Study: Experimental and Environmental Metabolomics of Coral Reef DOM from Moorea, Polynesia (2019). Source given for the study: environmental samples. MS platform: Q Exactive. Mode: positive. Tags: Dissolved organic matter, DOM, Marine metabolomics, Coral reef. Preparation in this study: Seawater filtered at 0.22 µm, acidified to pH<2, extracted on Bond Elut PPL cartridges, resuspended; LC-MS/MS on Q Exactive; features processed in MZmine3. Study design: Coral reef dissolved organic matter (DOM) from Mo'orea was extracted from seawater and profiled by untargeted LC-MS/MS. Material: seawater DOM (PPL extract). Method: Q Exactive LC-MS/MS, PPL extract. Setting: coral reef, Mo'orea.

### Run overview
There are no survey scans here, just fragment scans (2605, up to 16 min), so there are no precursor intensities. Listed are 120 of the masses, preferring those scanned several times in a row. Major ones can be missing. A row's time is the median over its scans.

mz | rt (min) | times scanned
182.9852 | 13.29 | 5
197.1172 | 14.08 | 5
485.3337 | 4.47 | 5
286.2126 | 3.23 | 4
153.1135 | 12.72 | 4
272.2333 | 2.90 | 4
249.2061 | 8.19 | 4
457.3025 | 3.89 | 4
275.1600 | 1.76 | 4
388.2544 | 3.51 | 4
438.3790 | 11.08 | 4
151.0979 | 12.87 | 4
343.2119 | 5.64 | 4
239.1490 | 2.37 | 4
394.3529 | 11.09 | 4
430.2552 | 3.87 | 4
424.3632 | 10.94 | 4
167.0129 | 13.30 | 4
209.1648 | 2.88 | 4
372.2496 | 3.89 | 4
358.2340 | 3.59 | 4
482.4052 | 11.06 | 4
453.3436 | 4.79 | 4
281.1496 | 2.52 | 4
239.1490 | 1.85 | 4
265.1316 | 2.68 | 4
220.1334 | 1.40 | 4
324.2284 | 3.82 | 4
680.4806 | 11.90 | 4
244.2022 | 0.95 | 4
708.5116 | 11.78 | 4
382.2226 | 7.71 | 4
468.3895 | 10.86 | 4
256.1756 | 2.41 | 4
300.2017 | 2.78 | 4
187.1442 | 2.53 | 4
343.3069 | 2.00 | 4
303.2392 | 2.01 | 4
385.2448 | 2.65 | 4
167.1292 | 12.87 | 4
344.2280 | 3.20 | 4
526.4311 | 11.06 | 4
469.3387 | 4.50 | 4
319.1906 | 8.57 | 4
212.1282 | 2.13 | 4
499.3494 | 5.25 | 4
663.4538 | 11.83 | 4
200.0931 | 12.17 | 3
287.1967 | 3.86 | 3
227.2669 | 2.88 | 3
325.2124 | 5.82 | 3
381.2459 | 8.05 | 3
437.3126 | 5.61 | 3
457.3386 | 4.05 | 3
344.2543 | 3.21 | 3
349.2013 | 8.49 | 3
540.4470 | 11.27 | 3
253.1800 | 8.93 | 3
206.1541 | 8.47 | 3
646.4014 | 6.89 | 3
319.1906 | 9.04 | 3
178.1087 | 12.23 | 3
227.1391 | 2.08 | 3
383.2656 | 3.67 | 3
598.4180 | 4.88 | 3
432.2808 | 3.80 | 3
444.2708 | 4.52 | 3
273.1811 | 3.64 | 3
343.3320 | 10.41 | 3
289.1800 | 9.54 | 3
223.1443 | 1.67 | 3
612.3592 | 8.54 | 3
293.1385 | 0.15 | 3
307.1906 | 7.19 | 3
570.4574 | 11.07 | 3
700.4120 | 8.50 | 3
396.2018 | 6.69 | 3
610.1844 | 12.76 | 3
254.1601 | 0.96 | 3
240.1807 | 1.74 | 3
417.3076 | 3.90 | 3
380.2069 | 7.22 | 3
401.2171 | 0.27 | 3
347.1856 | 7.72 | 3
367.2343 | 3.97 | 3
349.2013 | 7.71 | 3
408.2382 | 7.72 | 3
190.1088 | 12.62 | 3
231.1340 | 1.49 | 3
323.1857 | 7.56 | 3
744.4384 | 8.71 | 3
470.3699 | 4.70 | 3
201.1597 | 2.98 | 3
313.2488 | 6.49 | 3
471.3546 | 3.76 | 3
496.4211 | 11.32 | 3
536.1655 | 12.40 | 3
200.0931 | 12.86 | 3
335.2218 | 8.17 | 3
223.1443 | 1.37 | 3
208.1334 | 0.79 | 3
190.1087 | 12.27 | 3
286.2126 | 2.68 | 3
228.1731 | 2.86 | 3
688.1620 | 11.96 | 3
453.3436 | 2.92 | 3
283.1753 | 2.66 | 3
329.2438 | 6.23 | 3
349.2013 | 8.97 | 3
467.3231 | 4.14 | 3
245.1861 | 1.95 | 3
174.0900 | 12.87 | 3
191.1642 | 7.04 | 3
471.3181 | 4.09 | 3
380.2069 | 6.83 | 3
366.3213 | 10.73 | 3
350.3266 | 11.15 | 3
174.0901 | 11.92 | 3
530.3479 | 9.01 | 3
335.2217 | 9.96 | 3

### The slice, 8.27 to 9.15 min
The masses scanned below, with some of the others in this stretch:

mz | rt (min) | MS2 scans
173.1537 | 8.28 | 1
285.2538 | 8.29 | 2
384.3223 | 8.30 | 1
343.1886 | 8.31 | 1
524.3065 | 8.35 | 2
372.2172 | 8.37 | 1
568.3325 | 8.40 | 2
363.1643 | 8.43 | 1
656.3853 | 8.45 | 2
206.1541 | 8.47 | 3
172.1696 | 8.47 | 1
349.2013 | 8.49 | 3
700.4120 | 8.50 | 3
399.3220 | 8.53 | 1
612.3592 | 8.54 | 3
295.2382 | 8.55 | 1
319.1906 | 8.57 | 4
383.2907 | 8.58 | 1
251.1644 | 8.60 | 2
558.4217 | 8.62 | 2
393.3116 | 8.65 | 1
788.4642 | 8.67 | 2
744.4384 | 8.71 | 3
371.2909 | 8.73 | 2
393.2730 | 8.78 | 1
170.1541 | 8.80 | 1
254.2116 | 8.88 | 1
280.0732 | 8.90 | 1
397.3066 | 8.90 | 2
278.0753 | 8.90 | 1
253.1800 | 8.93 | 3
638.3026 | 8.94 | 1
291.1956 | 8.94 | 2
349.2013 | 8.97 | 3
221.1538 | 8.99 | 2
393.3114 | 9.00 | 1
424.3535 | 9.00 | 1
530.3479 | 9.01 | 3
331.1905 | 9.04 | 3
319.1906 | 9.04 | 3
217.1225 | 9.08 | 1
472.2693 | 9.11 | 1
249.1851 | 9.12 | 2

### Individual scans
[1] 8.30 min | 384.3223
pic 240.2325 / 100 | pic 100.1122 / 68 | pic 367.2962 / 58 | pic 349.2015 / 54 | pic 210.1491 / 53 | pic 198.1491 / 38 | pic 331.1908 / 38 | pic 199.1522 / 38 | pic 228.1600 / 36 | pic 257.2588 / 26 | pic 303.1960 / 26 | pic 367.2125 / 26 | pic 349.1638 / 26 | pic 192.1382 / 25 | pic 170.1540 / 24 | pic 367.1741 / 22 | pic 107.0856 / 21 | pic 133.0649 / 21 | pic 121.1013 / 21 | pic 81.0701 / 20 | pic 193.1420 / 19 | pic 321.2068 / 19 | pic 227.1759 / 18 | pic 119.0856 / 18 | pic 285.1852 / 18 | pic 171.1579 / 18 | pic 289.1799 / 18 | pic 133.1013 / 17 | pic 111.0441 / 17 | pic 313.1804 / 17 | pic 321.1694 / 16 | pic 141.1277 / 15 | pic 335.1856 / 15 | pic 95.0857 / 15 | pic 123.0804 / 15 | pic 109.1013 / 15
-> Ion formula probably C21H42N3O3+. Confidence 0.59.
Peak assignments:
81.0701 C6H9+
95.0857 C7H11+
100.1122 C6H14N+
107.0856 C8H11+
109.1013 C8H13+
111.0441 C6H7O2+
119.0856 C9H11+
121.1013 C9H13+
123.0804 C8H11O+
133.0649 C9H9O+
133.1013 C10H13+
141.1277 C9H17O+
170.1540 C10H20NO+
192.1382 C12H18NO+
198.1491 C11H20NO2+
210.1491 C12H20NO2+
227.1759 C12H23N2O2+
228.1600 C12H22NO3+
240.2325 C15H30NO+
257.2588 C15H33N2O+
367.2962 C21H39N2O3+ (loss of NH3)

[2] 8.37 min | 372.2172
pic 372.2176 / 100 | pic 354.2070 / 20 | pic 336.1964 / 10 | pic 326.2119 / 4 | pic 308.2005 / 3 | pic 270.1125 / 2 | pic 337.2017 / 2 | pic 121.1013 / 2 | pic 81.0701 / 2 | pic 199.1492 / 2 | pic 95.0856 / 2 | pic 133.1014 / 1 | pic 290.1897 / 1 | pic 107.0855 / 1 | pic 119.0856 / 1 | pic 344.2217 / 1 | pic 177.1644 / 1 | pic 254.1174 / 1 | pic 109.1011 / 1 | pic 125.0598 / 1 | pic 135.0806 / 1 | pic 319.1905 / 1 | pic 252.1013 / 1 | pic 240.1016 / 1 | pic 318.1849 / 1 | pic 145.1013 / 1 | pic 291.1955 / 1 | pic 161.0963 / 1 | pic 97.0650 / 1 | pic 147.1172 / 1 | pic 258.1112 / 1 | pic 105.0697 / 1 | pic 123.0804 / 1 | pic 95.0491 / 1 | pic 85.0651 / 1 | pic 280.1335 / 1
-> Composition C22H30NO4+; not identified further. Confidence 1.00.
Peak assignments:
81.0701 C6H9+
85.0651 C5H9O+
95.0491 C6H7O+
95.0856 C7H11+
97.0650 C6H9O+
105.0697 C8H9+
107.0855 C8H11+
109.1011 C8H13+
119.0856 C9H11+
121.1013 C9H13+
123.0804 C8H11O+
125.0598 C7H9O2+
133.1014 C10H13+
135.0806 C9H11O+
145.1013 C11H13+
147.1172 C11H15+
161.0963 C11H13O+
177.1644 C13H21+
199.1492 C15H19+
240.1016 C15H14NO2+
254.1174 C16H16NO2+
270.1125 C16H16NO3+
290.1897 C21H24N+
291.1955 C18H27O3+ (loss of C4H3NO)
308.2005 C21H26NO+ (loss of CH2O2 + H2O)
318.1849 C22H24NO+ (loss of 3 H2O)
319.1905 C19H27O4+ (loss of C3H3N)
326.2119 C21H28NO2+ (loss of CH2O2)
336.1964 C22H26NO2+ (loss of 2 H2O)
344.2217 C21H30NO3+ (loss of CO)
354.2070 C22H28NO3+ (loss of H2O)
372.2176 C22H30NO4+ (precursor)

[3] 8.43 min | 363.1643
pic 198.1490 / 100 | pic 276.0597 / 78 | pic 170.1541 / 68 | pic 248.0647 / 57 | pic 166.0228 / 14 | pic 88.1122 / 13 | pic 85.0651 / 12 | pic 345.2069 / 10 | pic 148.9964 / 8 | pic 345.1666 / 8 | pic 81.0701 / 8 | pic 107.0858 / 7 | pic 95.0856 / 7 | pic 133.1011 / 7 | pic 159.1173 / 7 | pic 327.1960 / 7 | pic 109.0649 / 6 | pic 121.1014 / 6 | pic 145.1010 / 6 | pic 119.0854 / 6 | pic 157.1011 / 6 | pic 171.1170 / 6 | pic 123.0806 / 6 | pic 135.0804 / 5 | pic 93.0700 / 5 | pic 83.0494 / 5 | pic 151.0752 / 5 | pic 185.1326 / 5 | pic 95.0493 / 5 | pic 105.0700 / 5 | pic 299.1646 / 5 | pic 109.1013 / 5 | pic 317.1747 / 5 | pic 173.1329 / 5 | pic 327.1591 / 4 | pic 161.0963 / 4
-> Ion formula probably C16H27O9+. The call may need more than this one scan. Some main peaks are unassigned, so the spectrum may be mixed.

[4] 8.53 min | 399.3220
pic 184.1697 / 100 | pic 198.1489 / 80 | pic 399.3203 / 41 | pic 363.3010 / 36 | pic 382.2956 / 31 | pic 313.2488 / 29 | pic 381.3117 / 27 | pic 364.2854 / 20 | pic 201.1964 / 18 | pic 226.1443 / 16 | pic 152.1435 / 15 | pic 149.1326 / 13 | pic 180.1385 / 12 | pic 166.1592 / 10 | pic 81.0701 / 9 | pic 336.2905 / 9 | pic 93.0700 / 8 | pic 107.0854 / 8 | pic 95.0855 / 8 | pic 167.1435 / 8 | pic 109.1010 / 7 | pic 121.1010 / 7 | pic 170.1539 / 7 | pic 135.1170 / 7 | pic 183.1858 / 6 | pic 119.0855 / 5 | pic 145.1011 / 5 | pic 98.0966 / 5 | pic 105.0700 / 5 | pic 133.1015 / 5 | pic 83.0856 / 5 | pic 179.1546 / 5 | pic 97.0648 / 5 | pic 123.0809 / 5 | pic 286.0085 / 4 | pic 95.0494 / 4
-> C22H43N2O4+; most likely C22H42N2O4 as [M+H]+. No structure assigned. Confidence 0.94.
Peak assignments:
81.0701 C6H9+
83.0856 C6H11+
93.0700 C7H9+
95.0494 C6H7O+
95.0855 C7H11+
97.0648 C6H9O+
98.0966 C6H12N+
105.0700 C8H9+
107.0854 C8H11+
109.1010 C8H13+
119.0855 C9H11+
121.1010 C9H13+
123.0809 C8H11O+
133.1015 C10H13+
135.1170 C10H15+
145.1011 C11H13+
149.1326 C11H17+
152.1435 C10H18N+
166.1592 C11H20N+
167.1435 C11H19O+
170.1539 C10H20NO+
179.1546 C11H19N2+
180.1385 C11H18NO+
183.1858 C11H23N2+
184.1697 C11H22NO+
198.1489 C11H20NO2+
201.1964 C11H25N2O+
226.1443 C12H20NO3+
313.2488 C17H33N2O3+ (loss of C5H10O)
336.2905 C21H38NO2+ (loss of CH5NO2)
363.3010 C22H39N2O2+ (loss of 2 H2O)
364.2854 C22H38NO3+ (loss of H2O + NH3)
381.3117 C22H41N2O3+ (loss of H2O)
382.2956 C22H40NO4+ (loss of NH3)
399.3203 C22H43N2O4+ (precursor)

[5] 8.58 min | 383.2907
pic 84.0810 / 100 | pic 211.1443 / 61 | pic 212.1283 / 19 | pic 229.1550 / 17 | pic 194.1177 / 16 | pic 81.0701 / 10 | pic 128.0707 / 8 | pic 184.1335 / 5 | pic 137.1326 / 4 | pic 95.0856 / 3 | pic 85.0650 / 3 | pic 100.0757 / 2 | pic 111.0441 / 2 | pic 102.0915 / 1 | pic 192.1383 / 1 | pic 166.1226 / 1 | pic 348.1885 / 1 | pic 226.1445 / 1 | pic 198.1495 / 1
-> Ion formula probably C21H39N2O4+. Confidence 0.55.
Peak assignments:
81.0701 C6H9+
84.0810 C5H10N+
128.0707 C6H10NO2+
137.1326 C10H17+
184.1335 C10H18NO2+
194.1177 C11H16NO2+
211.1443 C11H19N2O2+
212.1283 C11H18NO3+
229.1550 C11H21N2O3+

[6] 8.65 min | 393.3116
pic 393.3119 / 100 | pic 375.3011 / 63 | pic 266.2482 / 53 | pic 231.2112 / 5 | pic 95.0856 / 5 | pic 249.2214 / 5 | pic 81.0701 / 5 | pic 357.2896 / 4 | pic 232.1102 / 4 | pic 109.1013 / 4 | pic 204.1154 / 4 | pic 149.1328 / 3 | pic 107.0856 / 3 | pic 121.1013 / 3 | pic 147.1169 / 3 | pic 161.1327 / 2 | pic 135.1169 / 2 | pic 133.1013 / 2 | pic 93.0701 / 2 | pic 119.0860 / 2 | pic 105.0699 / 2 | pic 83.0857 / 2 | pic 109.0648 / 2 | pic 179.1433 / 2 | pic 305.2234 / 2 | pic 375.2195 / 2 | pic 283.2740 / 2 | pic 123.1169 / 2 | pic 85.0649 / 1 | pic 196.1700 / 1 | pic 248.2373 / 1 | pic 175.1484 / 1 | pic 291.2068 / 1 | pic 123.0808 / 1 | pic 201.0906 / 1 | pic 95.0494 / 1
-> Composition C23H41N2O3+; not identified further. Confidence 0.97.
Peak assignments:
81.0701 C6H9+
95.0856 C7H11+
107.0856 C8H11+
109.1013 C8H13+
121.1013 C9H13+
147.1169 C11H15+
149.1328 C11H17+
231.2112 C17H27+
249.2214 C17H29O+
266.2482 C17H32NO+
357.2896 C23H37N2O+ (loss of 2 H2O)
375.3011 C23H39N2O2+ (loss of H2O)
393.3119 C23H41N2O3+ (precursor)

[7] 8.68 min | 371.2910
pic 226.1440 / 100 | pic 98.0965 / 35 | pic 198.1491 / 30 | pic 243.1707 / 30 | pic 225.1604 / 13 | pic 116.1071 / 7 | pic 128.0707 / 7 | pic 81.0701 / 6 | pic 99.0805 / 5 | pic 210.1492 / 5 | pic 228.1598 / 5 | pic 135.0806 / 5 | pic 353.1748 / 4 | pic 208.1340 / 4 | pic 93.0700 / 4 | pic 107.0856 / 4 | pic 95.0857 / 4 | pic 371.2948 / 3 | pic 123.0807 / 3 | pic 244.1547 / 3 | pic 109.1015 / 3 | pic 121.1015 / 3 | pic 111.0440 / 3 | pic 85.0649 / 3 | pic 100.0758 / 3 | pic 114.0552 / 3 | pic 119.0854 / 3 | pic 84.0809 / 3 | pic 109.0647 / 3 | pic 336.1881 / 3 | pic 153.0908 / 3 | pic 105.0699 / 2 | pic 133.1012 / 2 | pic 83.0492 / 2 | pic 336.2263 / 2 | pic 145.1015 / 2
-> Composition C20H39N2O4+; not identified further. Confidence 0.96.
Peak assignments:
81.0701 C6H9+
98.0965 C6H12N+
99.0805 C6H11O+
116.1071 C6H14NO+
128.0707 C6H10NO2+
135.0806 C9H11O+
198.1491 C11H20NO2+
210.1492 C12H20NO2+
225.1604 C12H21N2O2+
226.1440 C12H20NO3+
228.1598 C12H22NO3+
243.1707 C12H23N2O3+
371.2948 C20H39N2O4+ (precursor)

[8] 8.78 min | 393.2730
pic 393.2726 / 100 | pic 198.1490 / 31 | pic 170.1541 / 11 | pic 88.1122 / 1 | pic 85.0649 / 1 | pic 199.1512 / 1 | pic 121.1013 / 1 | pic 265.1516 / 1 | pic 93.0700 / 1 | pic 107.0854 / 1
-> Composition C20H38N2NaO4+; not identified further. This ion alone may not settle the call. Confidence 0.94.
Peak assignments:
170.1541 C10H20NO+
198.1490 C11H20NO2+
393.2726 C20H38N2NaO4+ (precursor)

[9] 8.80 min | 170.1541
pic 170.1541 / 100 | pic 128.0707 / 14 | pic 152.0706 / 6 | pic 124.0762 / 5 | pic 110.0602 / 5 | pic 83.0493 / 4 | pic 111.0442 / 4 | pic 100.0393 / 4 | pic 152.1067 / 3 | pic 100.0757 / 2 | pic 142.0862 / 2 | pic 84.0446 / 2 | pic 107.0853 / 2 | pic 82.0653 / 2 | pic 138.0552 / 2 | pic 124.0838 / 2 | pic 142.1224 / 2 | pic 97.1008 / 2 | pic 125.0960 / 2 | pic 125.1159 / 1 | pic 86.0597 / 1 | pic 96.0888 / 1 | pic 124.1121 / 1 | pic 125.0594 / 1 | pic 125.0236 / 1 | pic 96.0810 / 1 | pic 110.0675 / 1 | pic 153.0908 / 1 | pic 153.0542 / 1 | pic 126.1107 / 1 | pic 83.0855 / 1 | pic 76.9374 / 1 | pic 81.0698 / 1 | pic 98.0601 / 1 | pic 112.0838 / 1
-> C10H20NO+; most likely C10H19NO as [M+H]+. No structure assigned.

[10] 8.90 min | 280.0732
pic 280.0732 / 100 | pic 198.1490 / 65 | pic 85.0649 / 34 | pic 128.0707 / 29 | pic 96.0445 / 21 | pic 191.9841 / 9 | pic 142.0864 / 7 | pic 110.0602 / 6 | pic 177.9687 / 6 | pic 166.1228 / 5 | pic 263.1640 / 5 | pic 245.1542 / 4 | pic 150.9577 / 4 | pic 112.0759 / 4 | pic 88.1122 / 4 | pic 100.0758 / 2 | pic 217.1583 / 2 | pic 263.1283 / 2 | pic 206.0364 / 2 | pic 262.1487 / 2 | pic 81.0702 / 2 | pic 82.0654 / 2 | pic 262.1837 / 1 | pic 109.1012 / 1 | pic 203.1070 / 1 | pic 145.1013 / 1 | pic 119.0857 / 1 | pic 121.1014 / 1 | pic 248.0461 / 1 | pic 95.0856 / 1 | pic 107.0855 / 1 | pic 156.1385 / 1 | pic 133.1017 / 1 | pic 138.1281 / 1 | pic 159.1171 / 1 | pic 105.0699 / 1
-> By mass alone: 142.0864 C7H12NO2+, 128.0707 C6H10NO2+, 112.0759 C6H10NO+, 110.0602 C6H8NO+, 96.0445 C5H6NO+, 85.0649 C5H9O+. No formula scored well. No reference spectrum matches.

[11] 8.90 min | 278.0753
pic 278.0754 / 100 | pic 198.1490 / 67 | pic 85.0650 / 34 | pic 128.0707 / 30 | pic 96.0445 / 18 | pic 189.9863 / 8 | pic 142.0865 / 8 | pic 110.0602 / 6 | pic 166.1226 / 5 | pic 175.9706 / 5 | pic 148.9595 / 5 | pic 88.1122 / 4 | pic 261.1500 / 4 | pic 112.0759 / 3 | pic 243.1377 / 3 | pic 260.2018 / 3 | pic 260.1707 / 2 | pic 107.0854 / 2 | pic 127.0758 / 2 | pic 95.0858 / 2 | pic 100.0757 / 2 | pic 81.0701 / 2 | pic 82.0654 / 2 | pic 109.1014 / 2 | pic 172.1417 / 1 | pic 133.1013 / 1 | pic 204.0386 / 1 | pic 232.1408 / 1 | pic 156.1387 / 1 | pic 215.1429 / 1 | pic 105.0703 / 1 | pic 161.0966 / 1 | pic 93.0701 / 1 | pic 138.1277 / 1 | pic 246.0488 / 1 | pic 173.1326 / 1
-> Ion formula probably C11H21BrNO2+. Confidence 0.55.
Peak assignments:
85.0650 C5H9O+
88.1122 C5H14N+
96.0445 C5H6NO+
110.0602 C6H8NO+
112.0759 C6H10NO+
128.0707 C6H10NO2+
142.0865 C7H12NO2+
148.9595 C4H6BrO+
166.1226 C10H16NO+
175.9706 C5H7BrNO+
189.9863 C6H9BrNO+ (loss of C5H12O)
198.1490 C11H20NO2+ (loss of HBr)
278.0754 C11H21BrNO2+ (precursor)

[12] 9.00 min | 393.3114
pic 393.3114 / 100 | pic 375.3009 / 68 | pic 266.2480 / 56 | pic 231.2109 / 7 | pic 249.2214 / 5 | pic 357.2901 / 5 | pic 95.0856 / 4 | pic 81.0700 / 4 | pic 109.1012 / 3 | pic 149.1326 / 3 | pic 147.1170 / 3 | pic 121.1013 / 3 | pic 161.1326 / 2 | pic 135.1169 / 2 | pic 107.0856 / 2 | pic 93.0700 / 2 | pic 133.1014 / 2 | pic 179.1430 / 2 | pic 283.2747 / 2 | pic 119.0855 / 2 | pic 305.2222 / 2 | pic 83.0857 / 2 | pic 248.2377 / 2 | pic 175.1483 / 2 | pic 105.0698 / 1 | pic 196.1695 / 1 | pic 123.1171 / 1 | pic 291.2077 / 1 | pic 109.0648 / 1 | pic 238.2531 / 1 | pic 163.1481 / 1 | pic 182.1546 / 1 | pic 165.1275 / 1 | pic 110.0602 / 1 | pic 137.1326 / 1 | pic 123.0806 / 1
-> Composition C23H41N2O3+; not identified further. Confidence 0.94.
Peak assignments:
81.0700 C6H9+
95.0856 C7H11+
109.1012 C8H13+
147.1170 C11H15+
149.1326 C11H17+
231.2109 C17H27+
249.2214 C17H29O+
266.2480 C17H32NO+
357.2901 C23H37N2O+ (loss of 2 H2O)
375.3009 C23H39N2O2+ (loss of H2O)
393.3114 C23H41N2O3+ (precursor)

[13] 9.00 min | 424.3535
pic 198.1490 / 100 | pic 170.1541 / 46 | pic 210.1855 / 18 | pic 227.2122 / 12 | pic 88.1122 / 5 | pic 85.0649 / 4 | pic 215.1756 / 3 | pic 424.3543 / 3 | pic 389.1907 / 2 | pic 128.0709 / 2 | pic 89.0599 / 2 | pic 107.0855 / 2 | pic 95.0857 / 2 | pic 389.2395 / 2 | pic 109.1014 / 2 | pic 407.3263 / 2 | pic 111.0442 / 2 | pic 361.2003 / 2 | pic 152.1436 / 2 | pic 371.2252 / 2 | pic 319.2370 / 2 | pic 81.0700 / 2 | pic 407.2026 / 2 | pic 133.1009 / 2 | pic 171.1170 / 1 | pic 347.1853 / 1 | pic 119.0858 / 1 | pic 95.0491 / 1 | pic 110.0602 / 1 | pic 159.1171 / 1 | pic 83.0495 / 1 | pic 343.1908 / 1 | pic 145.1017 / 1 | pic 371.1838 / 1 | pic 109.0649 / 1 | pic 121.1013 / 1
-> Composition C24H46N3O3+; not identified further. Confidence 0.99.
Peak assignments:
85.0649 C5H9O+
88.1122 C5H14N+
170.1541 C10H20NO+
198.1490 C11H20NO2+
210.1855 C13H24NO+
227.2122 C13H27N2O+
424.3543 C24H46N3O3+ (precursor)

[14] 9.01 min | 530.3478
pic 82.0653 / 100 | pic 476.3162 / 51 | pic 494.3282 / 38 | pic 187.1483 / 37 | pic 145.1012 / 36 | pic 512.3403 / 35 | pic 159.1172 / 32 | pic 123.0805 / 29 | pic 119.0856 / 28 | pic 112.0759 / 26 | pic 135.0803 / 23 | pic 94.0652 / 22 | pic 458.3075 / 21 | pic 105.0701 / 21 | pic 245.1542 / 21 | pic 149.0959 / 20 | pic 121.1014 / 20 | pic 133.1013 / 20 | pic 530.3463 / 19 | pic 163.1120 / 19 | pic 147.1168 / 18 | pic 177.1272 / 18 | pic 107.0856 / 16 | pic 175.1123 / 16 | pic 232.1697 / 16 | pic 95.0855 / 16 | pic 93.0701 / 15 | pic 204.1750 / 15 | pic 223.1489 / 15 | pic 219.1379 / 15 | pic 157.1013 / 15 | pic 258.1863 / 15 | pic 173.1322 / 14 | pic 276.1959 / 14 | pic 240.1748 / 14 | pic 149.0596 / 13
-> Composition C31H48NO6+; not identified further. Confidence 0.99.
Peak assignments:
82.0653 C5H8N+
93.0701 C7H9+
94.0652 C6H8N+
95.0855 C7H11+
105.0701 C8H9+
107.0856 C8H11+
112.0759 C6H10NO+
119.0856 C9H11+
121.1014 C9H13+
123.0805 C8H11O+
133.1013 C10H13+
135.0803 C9H11O+
145.1012 C11H13+
147.1168 C11H15+
149.0596 C9H9O2+
149.0959 C10H13O+
157.1013 C12H13+
159.1172 C12H15+
163.1120 C11H15O+
173.1322 C13H17+
175.1123 C12H15O+
177.1272 C12H17O+
187.1483 C14H19+
204.1750 C14H22N+
219.1379 C14H19O2+
223.1489 C17H19+
232.1697 C15H22NO+
240.1748 C17H22N+
245.1542 C16H21O2+
258.1863 C17H24NO+
276.1959 C17H26NO2+
476.3162 C31H42NO3+ (loss of 3 H2O)
494.3282 C31H44NO4+ (loss of 2 H2O)
530.3463 C31H48NO6+ (precursor)

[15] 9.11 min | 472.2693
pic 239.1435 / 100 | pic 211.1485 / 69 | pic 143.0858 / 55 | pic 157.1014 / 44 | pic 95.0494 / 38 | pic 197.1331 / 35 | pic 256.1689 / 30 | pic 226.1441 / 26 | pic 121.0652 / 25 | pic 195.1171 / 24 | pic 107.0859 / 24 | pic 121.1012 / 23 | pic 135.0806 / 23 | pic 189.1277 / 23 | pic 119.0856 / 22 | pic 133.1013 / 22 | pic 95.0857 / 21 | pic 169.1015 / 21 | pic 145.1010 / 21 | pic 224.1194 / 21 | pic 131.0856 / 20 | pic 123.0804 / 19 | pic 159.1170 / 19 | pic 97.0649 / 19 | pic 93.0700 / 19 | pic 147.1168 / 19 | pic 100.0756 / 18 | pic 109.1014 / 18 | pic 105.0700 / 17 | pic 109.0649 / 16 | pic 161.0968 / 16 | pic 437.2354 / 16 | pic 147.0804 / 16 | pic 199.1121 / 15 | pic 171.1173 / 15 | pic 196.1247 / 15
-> Ion formula probably C27H38NO6+. Confidence 0.56.
Peak assignments:
93.0700 C7H9+
95.0494 C6H7O+
95.0857 C7H11+
97.0649 C6H9O+
100.0756 C5H10NO+
105.0700 C8H9+
107.0859 C8H11+
109.0649 C7H9O+
109.1014 C8H13+
119.0856 C9H11+
121.0652 C8H9O+
121.1012 C9H13+
123.0804 C8H11O+
131.0856 C10H11+
133.1013 C10H13+
135.0806 C9H11O+
143.0858 C11H11+
145.1010 C11H13+
147.0804 C10H11O+
147.1168 C11H15+
157.1014 C12H13+
159.1170 C12H15+
161.0968 C11H13O+
169.1015 C13H13+
171.1173 C13H15+
189.1277 C13H17O+
195.1171 C15H15+
196.1247 C15H16+•
197.1331 C15H17+
199.1121 C14H15O+
211.1485 C16H19+
224.1194 C16H16O+•
226.1441 C12H20NO3+
239.1435 C17H19O+
256.1689 C17H22NO+

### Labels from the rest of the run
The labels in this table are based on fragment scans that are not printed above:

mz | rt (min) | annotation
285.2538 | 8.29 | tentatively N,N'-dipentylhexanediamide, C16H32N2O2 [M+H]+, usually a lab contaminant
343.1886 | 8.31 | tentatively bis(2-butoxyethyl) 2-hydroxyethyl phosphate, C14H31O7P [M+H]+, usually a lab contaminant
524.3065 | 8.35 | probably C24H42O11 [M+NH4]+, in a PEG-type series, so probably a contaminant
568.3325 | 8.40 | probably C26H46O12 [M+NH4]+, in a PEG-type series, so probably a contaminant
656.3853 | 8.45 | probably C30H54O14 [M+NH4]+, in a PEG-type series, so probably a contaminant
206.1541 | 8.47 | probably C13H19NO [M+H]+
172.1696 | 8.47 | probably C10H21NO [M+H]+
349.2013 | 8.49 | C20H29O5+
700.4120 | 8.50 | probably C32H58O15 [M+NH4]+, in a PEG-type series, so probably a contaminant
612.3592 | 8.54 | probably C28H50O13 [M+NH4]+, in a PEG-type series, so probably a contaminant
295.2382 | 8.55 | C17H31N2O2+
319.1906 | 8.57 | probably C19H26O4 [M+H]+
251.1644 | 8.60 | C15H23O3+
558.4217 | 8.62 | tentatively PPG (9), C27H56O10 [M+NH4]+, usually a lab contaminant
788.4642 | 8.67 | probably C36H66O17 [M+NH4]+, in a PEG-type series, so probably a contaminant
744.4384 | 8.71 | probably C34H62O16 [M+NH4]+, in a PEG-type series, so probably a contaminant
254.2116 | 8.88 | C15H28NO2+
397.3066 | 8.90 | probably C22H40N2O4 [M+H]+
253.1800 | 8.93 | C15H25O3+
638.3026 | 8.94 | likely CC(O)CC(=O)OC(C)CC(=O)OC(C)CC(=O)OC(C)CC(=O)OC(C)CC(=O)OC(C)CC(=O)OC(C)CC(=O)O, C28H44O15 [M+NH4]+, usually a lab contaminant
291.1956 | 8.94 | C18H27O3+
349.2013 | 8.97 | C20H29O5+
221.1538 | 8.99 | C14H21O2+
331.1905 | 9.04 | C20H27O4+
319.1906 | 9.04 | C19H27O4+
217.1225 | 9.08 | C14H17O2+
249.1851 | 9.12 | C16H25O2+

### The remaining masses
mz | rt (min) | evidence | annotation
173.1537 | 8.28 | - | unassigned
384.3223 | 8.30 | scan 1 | tentatively C21H42N3O3+
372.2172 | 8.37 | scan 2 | C22H30NO4+
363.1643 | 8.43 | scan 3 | tentatively C16H27O9+ (the spectrum may be mixed)
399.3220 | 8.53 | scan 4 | probably C22H42N2O4 [M+H]+
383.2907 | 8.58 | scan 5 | tentatively C21H39N2O4+
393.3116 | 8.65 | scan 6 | C23H41N2O3+
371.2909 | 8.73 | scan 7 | C20H39N2O4+
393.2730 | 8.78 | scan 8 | probably C20H38N2NaO4+
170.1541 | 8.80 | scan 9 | probably C10H19NO [M+H]+
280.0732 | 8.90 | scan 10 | unassigned
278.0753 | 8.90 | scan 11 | tentatively C11H21BrNO2+
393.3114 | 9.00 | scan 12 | C23H41N2O3+
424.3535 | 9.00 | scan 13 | C24H46N3O3+
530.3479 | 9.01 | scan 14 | C31H48NO6+
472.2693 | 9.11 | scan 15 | tentatively C27H38NO6+